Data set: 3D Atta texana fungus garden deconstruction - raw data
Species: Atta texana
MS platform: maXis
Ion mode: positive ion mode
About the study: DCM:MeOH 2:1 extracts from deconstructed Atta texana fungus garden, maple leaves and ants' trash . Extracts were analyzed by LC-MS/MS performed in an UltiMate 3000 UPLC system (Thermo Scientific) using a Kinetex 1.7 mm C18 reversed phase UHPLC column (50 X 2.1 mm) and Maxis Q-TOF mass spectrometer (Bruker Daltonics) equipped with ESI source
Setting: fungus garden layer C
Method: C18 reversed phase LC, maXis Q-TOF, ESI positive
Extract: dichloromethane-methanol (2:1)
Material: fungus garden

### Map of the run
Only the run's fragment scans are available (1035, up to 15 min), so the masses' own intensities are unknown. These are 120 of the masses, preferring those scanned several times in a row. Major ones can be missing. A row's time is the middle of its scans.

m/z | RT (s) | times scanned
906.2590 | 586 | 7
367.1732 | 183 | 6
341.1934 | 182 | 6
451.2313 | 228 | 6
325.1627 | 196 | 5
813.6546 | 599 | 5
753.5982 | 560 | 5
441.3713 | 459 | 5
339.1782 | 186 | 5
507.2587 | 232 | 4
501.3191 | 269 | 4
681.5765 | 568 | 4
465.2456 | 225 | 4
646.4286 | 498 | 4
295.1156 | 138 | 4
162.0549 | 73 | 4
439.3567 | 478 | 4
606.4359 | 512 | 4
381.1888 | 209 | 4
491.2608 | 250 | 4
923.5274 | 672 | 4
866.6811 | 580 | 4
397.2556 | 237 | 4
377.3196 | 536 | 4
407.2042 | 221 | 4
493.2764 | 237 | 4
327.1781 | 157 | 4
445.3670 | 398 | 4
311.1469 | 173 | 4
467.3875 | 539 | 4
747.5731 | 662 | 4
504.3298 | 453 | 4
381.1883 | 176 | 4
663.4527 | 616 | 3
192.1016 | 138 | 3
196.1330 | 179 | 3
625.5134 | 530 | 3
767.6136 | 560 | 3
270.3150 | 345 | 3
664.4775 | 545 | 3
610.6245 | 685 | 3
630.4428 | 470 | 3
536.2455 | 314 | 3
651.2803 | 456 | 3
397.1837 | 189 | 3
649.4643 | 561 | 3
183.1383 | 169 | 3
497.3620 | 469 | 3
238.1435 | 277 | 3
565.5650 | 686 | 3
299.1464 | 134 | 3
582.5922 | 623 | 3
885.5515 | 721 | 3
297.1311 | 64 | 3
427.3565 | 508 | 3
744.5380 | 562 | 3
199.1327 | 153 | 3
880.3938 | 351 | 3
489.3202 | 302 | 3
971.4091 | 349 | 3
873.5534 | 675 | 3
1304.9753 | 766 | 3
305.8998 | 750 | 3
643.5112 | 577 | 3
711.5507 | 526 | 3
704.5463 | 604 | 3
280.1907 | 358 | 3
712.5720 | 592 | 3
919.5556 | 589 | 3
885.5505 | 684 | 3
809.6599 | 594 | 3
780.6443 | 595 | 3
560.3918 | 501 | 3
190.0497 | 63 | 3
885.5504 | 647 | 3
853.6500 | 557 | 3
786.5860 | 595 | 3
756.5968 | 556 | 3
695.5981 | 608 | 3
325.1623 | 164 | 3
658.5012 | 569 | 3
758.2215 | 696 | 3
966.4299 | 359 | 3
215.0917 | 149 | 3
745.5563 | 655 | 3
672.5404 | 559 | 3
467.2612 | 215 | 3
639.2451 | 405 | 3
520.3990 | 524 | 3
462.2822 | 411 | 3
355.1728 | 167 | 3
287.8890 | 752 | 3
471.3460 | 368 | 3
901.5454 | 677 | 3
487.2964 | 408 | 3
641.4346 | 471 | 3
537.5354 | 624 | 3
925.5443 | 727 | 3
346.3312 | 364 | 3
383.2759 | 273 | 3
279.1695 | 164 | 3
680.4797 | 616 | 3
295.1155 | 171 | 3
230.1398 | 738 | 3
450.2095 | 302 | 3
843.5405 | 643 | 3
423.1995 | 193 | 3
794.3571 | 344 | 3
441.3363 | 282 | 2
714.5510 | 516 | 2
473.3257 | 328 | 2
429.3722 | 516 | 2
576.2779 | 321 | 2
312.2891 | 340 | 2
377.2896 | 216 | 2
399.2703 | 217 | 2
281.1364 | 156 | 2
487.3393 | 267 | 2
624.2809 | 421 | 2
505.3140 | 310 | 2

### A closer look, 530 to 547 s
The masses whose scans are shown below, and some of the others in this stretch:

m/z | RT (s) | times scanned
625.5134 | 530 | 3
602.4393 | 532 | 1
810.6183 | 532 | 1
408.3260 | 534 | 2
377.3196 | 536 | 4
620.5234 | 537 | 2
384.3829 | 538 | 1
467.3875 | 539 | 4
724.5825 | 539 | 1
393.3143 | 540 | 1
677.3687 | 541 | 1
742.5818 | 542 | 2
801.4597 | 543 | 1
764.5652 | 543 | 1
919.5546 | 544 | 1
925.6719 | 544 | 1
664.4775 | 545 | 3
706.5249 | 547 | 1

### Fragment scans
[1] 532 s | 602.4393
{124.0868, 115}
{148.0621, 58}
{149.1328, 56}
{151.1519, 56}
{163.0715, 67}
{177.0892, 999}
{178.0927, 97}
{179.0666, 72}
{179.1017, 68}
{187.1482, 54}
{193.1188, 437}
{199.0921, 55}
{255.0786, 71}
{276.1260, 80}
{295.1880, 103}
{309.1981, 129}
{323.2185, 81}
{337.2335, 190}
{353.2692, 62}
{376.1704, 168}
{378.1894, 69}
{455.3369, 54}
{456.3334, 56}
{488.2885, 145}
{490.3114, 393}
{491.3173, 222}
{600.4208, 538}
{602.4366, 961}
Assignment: Best ion formula, uncertain: C34H61NNaO6+. A better scan would help confirm this.
Annotated peaks: 602.4366 precursor; 490.3114 C26H45NNaO6+; 456.3334 C25H46NO6+; 455.3369 C26H47O6+; 378.1894 C18H29NNaO6+; 353.2692 C21H37O4+; 337.2335 C18H34NaO4+; 323.2185 C17H32NaO4+; 295.1880 C15H28NaO4+; 193.1188 C10H18NaO2+; 187.1482 C14H19+; 177.0892 C9H14NaO2+; 149.1328 C11H17+

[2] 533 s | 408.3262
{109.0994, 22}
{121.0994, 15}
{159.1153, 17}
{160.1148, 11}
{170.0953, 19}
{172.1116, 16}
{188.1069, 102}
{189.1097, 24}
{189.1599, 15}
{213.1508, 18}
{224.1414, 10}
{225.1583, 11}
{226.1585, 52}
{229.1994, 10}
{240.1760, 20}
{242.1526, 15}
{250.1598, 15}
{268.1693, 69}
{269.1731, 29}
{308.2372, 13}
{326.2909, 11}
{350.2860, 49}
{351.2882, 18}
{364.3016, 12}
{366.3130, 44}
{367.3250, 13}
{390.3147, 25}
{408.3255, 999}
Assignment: Best ion formula, uncertain: C28H42NO+. A better scan would help confirm this.
Possible structures for C28H41NO [M+H]+ (probability): Cc1cccc(C)c1NC(=O)C1(C)CCCC2(C)C3=C(CCC12)CC(C(C)C)CC3: 24%; Cc1ccc(NC(=O)C2(C)CCCC3(C)C4CCC(C(C)C)CC4=CCC23)c(C)c1: 3%; not listed: 73%
Annotated peaks: 408.3255 precursor; 390.3147 C28H40N+ (loss of H2O); 367.3250 C26H41N+•; 308.2372 C22H30N+; 268.1693 C18H22NO+; 250.1598 C18H20N+; 242.1526 C16H20NO+; 226.1585 C16H20N+; 213.1508 C15H19N+•; 188.1069 C12H14NO+; 172.1116 C12H14N+; 170.0953 C12H12N+

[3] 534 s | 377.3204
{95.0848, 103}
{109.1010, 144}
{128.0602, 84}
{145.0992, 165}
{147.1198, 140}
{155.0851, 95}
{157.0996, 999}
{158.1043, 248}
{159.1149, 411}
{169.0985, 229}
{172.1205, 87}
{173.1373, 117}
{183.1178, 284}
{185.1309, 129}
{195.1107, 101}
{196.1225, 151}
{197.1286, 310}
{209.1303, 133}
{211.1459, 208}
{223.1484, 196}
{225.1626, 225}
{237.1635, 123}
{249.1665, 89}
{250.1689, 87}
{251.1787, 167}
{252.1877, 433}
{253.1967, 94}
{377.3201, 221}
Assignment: Best ion formula, uncertain: C28H41+. Much of the strong signal is not assigned to this ion.

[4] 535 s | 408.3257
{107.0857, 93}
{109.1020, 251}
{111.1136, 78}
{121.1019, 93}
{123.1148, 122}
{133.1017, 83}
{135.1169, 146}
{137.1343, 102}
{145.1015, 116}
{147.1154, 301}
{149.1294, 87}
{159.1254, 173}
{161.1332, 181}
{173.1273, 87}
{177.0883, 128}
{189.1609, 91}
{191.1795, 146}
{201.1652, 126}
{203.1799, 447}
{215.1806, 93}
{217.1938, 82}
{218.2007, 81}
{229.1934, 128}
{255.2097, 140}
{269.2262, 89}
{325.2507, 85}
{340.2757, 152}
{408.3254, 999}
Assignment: Best ion formula, uncertain: C28H42NO+. A better scan would help confirm this.

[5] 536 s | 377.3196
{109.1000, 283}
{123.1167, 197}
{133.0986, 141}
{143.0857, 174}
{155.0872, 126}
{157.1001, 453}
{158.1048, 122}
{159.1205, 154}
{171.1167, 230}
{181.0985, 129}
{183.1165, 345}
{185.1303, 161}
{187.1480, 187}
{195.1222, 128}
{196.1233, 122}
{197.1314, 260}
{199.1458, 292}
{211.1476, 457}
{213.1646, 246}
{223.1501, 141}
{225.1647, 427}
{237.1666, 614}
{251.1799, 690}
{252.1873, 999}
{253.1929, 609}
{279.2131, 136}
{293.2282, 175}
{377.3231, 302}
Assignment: Best ion formula, uncertain: C28H41+.
Possible structures (probability): CC(C)C(C)C=CC(C)C1CC=C2C3=C(CCC21C)C1(C)CCC(O)CC1=CC3 as [M+H-H2O]+: 8%; CC(C)C(C)C=CC(C)C1CCC2C3=CC=C4C=CCCC4(C)C3=CCC21C as [M+H]+: 7%; not listed: 85%
Annotated peaks: 377.3231 precursor; 252.1873 C19H24+•; 251.1799 C19H23+; 225.1647 C17H21+; 213.1646 C16H21+; 211.1476 C16H19+; 197.1314 C15H17+; 187.1480 C14H19+; 183.1165 C14H15+; 171.1167 C13H15+; 157.1001 C12H13+; 143.0857 C11H11+; 123.1167 C9H15+

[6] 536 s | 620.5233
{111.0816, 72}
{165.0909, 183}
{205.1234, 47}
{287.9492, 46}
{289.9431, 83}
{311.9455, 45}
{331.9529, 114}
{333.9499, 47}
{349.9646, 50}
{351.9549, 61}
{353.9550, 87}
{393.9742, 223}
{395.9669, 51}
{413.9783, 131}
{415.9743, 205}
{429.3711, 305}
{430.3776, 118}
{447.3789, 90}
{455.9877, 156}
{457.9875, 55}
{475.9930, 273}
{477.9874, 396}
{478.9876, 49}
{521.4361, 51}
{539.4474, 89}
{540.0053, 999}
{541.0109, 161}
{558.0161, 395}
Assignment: Best ion formula, uncertain: C38H70NO5+. Much of the strong signal is not assigned to this ion.

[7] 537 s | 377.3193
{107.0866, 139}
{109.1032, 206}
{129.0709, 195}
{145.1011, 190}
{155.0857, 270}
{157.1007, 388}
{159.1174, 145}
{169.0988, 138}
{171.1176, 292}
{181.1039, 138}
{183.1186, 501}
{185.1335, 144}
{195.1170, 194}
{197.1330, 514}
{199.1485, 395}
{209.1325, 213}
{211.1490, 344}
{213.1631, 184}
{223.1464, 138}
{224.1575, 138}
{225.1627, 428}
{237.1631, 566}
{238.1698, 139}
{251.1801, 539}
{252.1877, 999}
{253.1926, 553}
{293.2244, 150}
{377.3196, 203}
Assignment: Best ion formula, uncertain: C28H41+.
Possible structures (probability): CC(C)C(C)C=CC(C)C1CC=C2C3=C(CCC21C)C1(C)CCC(O)CC1=CC3 as [M+H-H2O]+: 8%; CC(C)C(C)C=CC(C)C1CCC2C3=CC=C4C=CCCC4(C)C3=CCC21C as [M+H]+: 7%; not listed: 85%
Annotated peaks: 377.3196 precursor; 252.1877 C19H24+•; 251.1801 C19H23+; 237.1631 C18H21+; 225.1627 C17H21+; 213.1631 C16H21+; 211.1490 C16H19+; 209.1325 C16H17+; 199.1485 C15H19+; 197.1330 C15H17+; 195.1170 C15H15+; 171.1176 C13H15+; 159.1174 C12H15+; 157.1007 C12H13+; 155.0857 C12H11+; 145.1011 C11H13+

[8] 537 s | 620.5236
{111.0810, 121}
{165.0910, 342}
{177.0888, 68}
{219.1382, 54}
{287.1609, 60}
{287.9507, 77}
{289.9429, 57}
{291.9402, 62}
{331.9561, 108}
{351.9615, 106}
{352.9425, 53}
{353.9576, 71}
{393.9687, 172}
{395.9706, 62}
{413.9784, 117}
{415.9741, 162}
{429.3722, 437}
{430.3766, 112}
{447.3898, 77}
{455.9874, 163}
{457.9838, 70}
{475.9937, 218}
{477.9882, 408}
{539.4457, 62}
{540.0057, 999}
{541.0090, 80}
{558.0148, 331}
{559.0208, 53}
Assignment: Best ion formula, uncertain: C38H70NO5+. Much of the strong signal is not assigned to this ion.

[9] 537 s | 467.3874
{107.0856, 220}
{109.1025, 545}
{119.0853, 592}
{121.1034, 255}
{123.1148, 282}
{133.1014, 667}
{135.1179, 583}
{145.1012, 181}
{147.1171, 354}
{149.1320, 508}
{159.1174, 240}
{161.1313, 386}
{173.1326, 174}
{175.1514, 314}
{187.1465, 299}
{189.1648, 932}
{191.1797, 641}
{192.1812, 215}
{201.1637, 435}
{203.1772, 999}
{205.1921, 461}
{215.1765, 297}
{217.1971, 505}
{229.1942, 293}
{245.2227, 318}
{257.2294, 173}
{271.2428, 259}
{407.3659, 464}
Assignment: Ion formula C32H51O2+; adduct and structure open. A better scan would help confirm this.

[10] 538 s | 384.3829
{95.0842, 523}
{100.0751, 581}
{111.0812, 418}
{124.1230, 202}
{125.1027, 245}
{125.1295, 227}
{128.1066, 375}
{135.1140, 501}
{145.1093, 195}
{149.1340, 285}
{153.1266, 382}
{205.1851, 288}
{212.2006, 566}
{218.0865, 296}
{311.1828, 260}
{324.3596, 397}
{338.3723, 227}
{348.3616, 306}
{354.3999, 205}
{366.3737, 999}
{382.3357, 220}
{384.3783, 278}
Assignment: Ion formula C24H50NO2+; adduct and structure open.

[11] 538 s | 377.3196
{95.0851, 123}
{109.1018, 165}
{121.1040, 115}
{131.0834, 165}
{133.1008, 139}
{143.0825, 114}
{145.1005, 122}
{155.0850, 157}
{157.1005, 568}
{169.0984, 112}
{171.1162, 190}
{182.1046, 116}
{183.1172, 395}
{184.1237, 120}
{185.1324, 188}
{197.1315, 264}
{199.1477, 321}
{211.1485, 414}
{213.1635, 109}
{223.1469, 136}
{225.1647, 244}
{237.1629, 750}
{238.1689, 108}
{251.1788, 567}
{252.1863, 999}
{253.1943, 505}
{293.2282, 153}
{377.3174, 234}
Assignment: Best ion formula, uncertain: C28H41+.
Possible structures (probability): CC(C)C(C)C=CC(C)C1CC=C2C3=C(CCC21C)C1(C)CCC(O)CC1=CC3 as [M+H-H2O]+: 8%; CC(C)C(C)C=CC(C)C1CCC2C3=CC=C4C=CCCC4(C)C3=CCC21C as [M+H]+: 7%; not listed: 85%
Annotated peaks: 377.3174 precursor; 253.1943 C19H25+; 252.1863 C19H24+•; 251.1788 C19H23+; 237.1629 C18H21+; 225.1647 C17H21+; 223.1469 C17H19+; 213.1635 C16H21+; 211.1485 C16H19+; 199.1477 C15H19+; 197.1315 C15H17+; 185.1324 C14H17+; 184.1237 C14H16+•; 183.1172 C14H15+; 171.1162 C13H15+; 157.1005 C12H13+; 155.0850 C12H11+; 145.1005 C11H13+; 133.1008 C10H13+; 109.1018 C8H13+; 95.0851 C7H11+

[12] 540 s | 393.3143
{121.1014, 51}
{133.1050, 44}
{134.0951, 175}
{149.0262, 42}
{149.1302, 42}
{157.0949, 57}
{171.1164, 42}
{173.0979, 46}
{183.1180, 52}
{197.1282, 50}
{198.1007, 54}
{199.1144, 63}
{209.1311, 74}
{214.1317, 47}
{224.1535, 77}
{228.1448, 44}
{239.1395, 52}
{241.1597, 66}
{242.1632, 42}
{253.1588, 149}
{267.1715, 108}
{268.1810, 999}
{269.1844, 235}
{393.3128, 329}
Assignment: Best ion formula, uncertain: C28H41O+. A better scan would help confirm this.
Possible structures (probability): Ergosterol peroxide, CC(C)C(C)C=CC(C)C1CCC2C1(C)CCC1C23C=CC2(CC(O)CCC12C)OO3 as [M+H-2H2O]+: 19%; 1alpha,25-dihydroxyvitamin D2, C=C1C(=CC=C2CCCC3(C)C2CCC3C(C)C=CC(C)C(C)(C)O)CC(O)CC1O as [M+H-2H2O]+: 8%; C=C1CCC(O)CC1=CC=C1C=CCC2(C)C1CCC2C(C)C=CC(=C)C(C)C as [M+H]+: 5%; C=C(C=CC(C)C1CCC2C3=CC=C4CCCCC4(C)C3CCC21C)C(C)C=O as [M+H]+: 5%; not listed: 63%
Annotated peaks: 393.3128 precursor; 268.1810 C19H24O+•; 253.1588 C18H21O+; 241.1597 C17H21O+; 171.1164 C13H15+; 121.1014 C9H13+

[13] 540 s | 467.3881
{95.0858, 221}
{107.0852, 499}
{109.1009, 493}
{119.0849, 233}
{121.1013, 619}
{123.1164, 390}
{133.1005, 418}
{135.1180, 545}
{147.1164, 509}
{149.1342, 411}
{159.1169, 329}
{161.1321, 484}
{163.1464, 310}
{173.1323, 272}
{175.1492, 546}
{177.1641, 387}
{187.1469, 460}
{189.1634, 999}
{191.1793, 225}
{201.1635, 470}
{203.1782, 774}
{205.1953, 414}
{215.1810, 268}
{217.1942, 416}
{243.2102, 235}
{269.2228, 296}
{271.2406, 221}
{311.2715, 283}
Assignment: Likely formula C32H50O2 ([M+H]+, ion C32H51O2+). Class: Prenol lipids.
Annotated peaks: 311.2715 C23H35+; 271.2406 C20H31+; 243.2102 C18H27+; 217.1942 C16H25+; 205.1953 C15H25+; 201.1635 C15H21+; 191.1793 C14H23+; 189.1634 C14H21+; 177.1641 C13H21+; 173.1323 C13H17+; 161.1321 C12H17+; 159.1169 C12H15+; 147.1164 C11H15+; 133.1005 C10H13+; 123.1164 C9H15+; 121.1013 C9H13+; 119.0849 C9H11+; 109.1009 C8H13+; 107.0852 C8H11+; 95.0858 C7H11+

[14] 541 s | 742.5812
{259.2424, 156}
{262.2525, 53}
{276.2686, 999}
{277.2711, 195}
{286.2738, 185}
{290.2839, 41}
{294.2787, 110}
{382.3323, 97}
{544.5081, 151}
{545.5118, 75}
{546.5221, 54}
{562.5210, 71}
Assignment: [M+H]+ of HexCer 36:2;O3, C42H79NO9.
Annotated peaks: 562.5210 C36H68NO3+; 546.5221 C36H68NO2+; 544.5081 C36H66NO2+; 382.3323 C23H44NO3+; 294.2787 C19H36NO+; 290.2839 C20H36N+; 286.2738 C17H36NO2+; 276.2686 C19H34N+; 262.2525 C18H32N+; 259.2424 C19H31+

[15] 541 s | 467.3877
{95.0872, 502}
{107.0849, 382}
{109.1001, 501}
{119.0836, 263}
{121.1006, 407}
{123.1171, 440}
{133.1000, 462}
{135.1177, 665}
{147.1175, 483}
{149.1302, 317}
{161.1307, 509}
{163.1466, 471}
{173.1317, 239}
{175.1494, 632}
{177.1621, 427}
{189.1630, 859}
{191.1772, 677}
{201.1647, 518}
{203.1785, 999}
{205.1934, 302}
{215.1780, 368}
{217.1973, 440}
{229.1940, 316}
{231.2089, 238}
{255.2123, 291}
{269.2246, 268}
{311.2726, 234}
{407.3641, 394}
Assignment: Ion formula C32H51O2+; adduct and structure open. A better scan would help confirm this.

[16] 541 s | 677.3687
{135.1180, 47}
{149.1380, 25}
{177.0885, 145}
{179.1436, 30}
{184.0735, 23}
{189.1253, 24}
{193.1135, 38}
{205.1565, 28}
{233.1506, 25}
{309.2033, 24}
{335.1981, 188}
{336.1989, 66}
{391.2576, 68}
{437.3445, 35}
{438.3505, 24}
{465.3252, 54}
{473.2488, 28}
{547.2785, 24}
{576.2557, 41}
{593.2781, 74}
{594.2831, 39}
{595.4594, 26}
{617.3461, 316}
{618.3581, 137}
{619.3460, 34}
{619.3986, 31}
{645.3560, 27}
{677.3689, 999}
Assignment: Best ion formula, uncertain: C41H49N4O5+.
Annotated peaks: 677.3689 precursor; 617.3461 C39H45N4O3+ (loss of C2H4O2); 594.2831 C35H38N4O5+•; 593.2781 C35H37N4O5+ (loss of C6H12); 473.2488 C34H33O2+; 465.3252 C33H41N2+; 391.2576 C22H35N2O4+; 335.1981 C21H25N3O+•; 233.1506 C10H21N2O4+; 179.1436 C12H19O+

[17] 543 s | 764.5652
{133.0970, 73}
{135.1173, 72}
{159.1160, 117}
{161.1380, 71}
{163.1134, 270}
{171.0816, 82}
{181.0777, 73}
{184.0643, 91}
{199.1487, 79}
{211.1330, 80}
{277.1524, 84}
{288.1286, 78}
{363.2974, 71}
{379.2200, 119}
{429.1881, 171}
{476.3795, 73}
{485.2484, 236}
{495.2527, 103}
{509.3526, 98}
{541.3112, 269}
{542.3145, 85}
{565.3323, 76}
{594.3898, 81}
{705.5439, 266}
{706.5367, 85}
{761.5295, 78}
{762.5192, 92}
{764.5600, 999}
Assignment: Appears at about the same time as scan 14, and together they fit one molecule, C42H79NO9, as [M+H]+ there and [M+Na]+ here. So this ion is probably C42H79NNaO9+.

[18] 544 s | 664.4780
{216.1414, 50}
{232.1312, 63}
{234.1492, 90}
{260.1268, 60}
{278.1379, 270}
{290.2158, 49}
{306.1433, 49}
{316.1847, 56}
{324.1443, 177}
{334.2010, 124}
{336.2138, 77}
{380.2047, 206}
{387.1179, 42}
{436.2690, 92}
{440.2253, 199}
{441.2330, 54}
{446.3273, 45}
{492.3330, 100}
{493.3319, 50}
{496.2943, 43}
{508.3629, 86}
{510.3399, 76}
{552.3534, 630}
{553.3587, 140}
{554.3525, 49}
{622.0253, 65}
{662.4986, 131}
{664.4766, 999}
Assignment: Candidate ion formulas, none certain: C38H66NO8+ 0.78. If right, neutral C38H65NO8, [M+H]+. Under C38H66NO8+: assigned product ions: 552.3534 C30H50NO8+, 510.3399 C28H48NO7+, 508.3629 C29H50NO6+, 492.3330 C28H46NO6+, 446.3273 C27H44NO4+, 440.2253 C22H34NO8+, 436.2690 C24H38NO6+, 380.2047 C20H30NO6+, 334.2010 C19H28NO4+, 324.1443 C16H22NO6+, 278.1379 C15H20NO4+, 260.1268 C15H18NO3+, 234.1492 C14H20NO2+.

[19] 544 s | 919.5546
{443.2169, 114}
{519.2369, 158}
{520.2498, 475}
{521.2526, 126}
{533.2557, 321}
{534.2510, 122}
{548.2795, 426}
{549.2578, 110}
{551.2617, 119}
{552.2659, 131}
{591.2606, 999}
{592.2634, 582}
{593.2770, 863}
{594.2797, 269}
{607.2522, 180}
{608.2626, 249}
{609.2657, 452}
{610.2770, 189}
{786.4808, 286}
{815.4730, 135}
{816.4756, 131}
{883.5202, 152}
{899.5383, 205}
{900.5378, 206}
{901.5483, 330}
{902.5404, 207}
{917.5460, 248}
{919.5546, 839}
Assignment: Likely formula C55H74N4O8 ([M+H]+, ion C55H75N4O8+).
Annotated peaks: 919.5546 precursor; 901.5483 C55H73N4O7+ (loss of H2O); 900.5378 C55H72N4O7+•; 816.4756 C54H62N3O4+; 815.4730 C50H63N4O6+; 610.2770 C37H40NO7+; 608.2626 C37H38NO7+; 607.2522 C35H35N4O6+; 593.2770 C35H37N4O5+; 592.2634 C32H38N3O8+; 591.2606 C35H35N4O5+; 552.2659 C39H36O3+•; 551.2617 C32H39O8+; 549.2578 C31H37N2O7+; 548.2795 C36H38NO4+; 534.2510 C34H34N2O4+•; 520.2498 C34H34NO4+; 443.2169 C24H31N2O6+

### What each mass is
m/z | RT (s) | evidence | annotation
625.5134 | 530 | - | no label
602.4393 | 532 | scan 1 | tentatively C34H61NNaO6+
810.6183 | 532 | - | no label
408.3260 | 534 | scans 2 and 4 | tentatively C28H42NO+
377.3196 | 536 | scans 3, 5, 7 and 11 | tentatively C28H41+ (the spectrum may be mixed)
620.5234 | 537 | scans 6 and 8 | tentatively C38H70NO5+ (the spectrum may be mixed)
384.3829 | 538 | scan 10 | probably C24H50NO2+
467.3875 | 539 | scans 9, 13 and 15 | probably C32H50O2 [M+H]+
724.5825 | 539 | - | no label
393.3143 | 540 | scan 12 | tentatively C28H41O+
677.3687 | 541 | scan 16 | tentatively C41H49N4O5+
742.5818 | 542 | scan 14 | HexCer 36:2;O3, C42H79NO9 [M+H]+
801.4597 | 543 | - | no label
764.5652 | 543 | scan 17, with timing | probably [M+Na]+ of the molecule that gives 742.5818 (HexCer 36:2;O3)
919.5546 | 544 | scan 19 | probably C55H74N4O8 [M+H]+
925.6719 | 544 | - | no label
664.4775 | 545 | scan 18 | no label
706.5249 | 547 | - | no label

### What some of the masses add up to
- At 542 s, 2 masses probably come from one molecule, HexCer 36:2;O3 (C42H79NO9): 742.5818 [M+H]+ and 764.5652 [M+Na]+.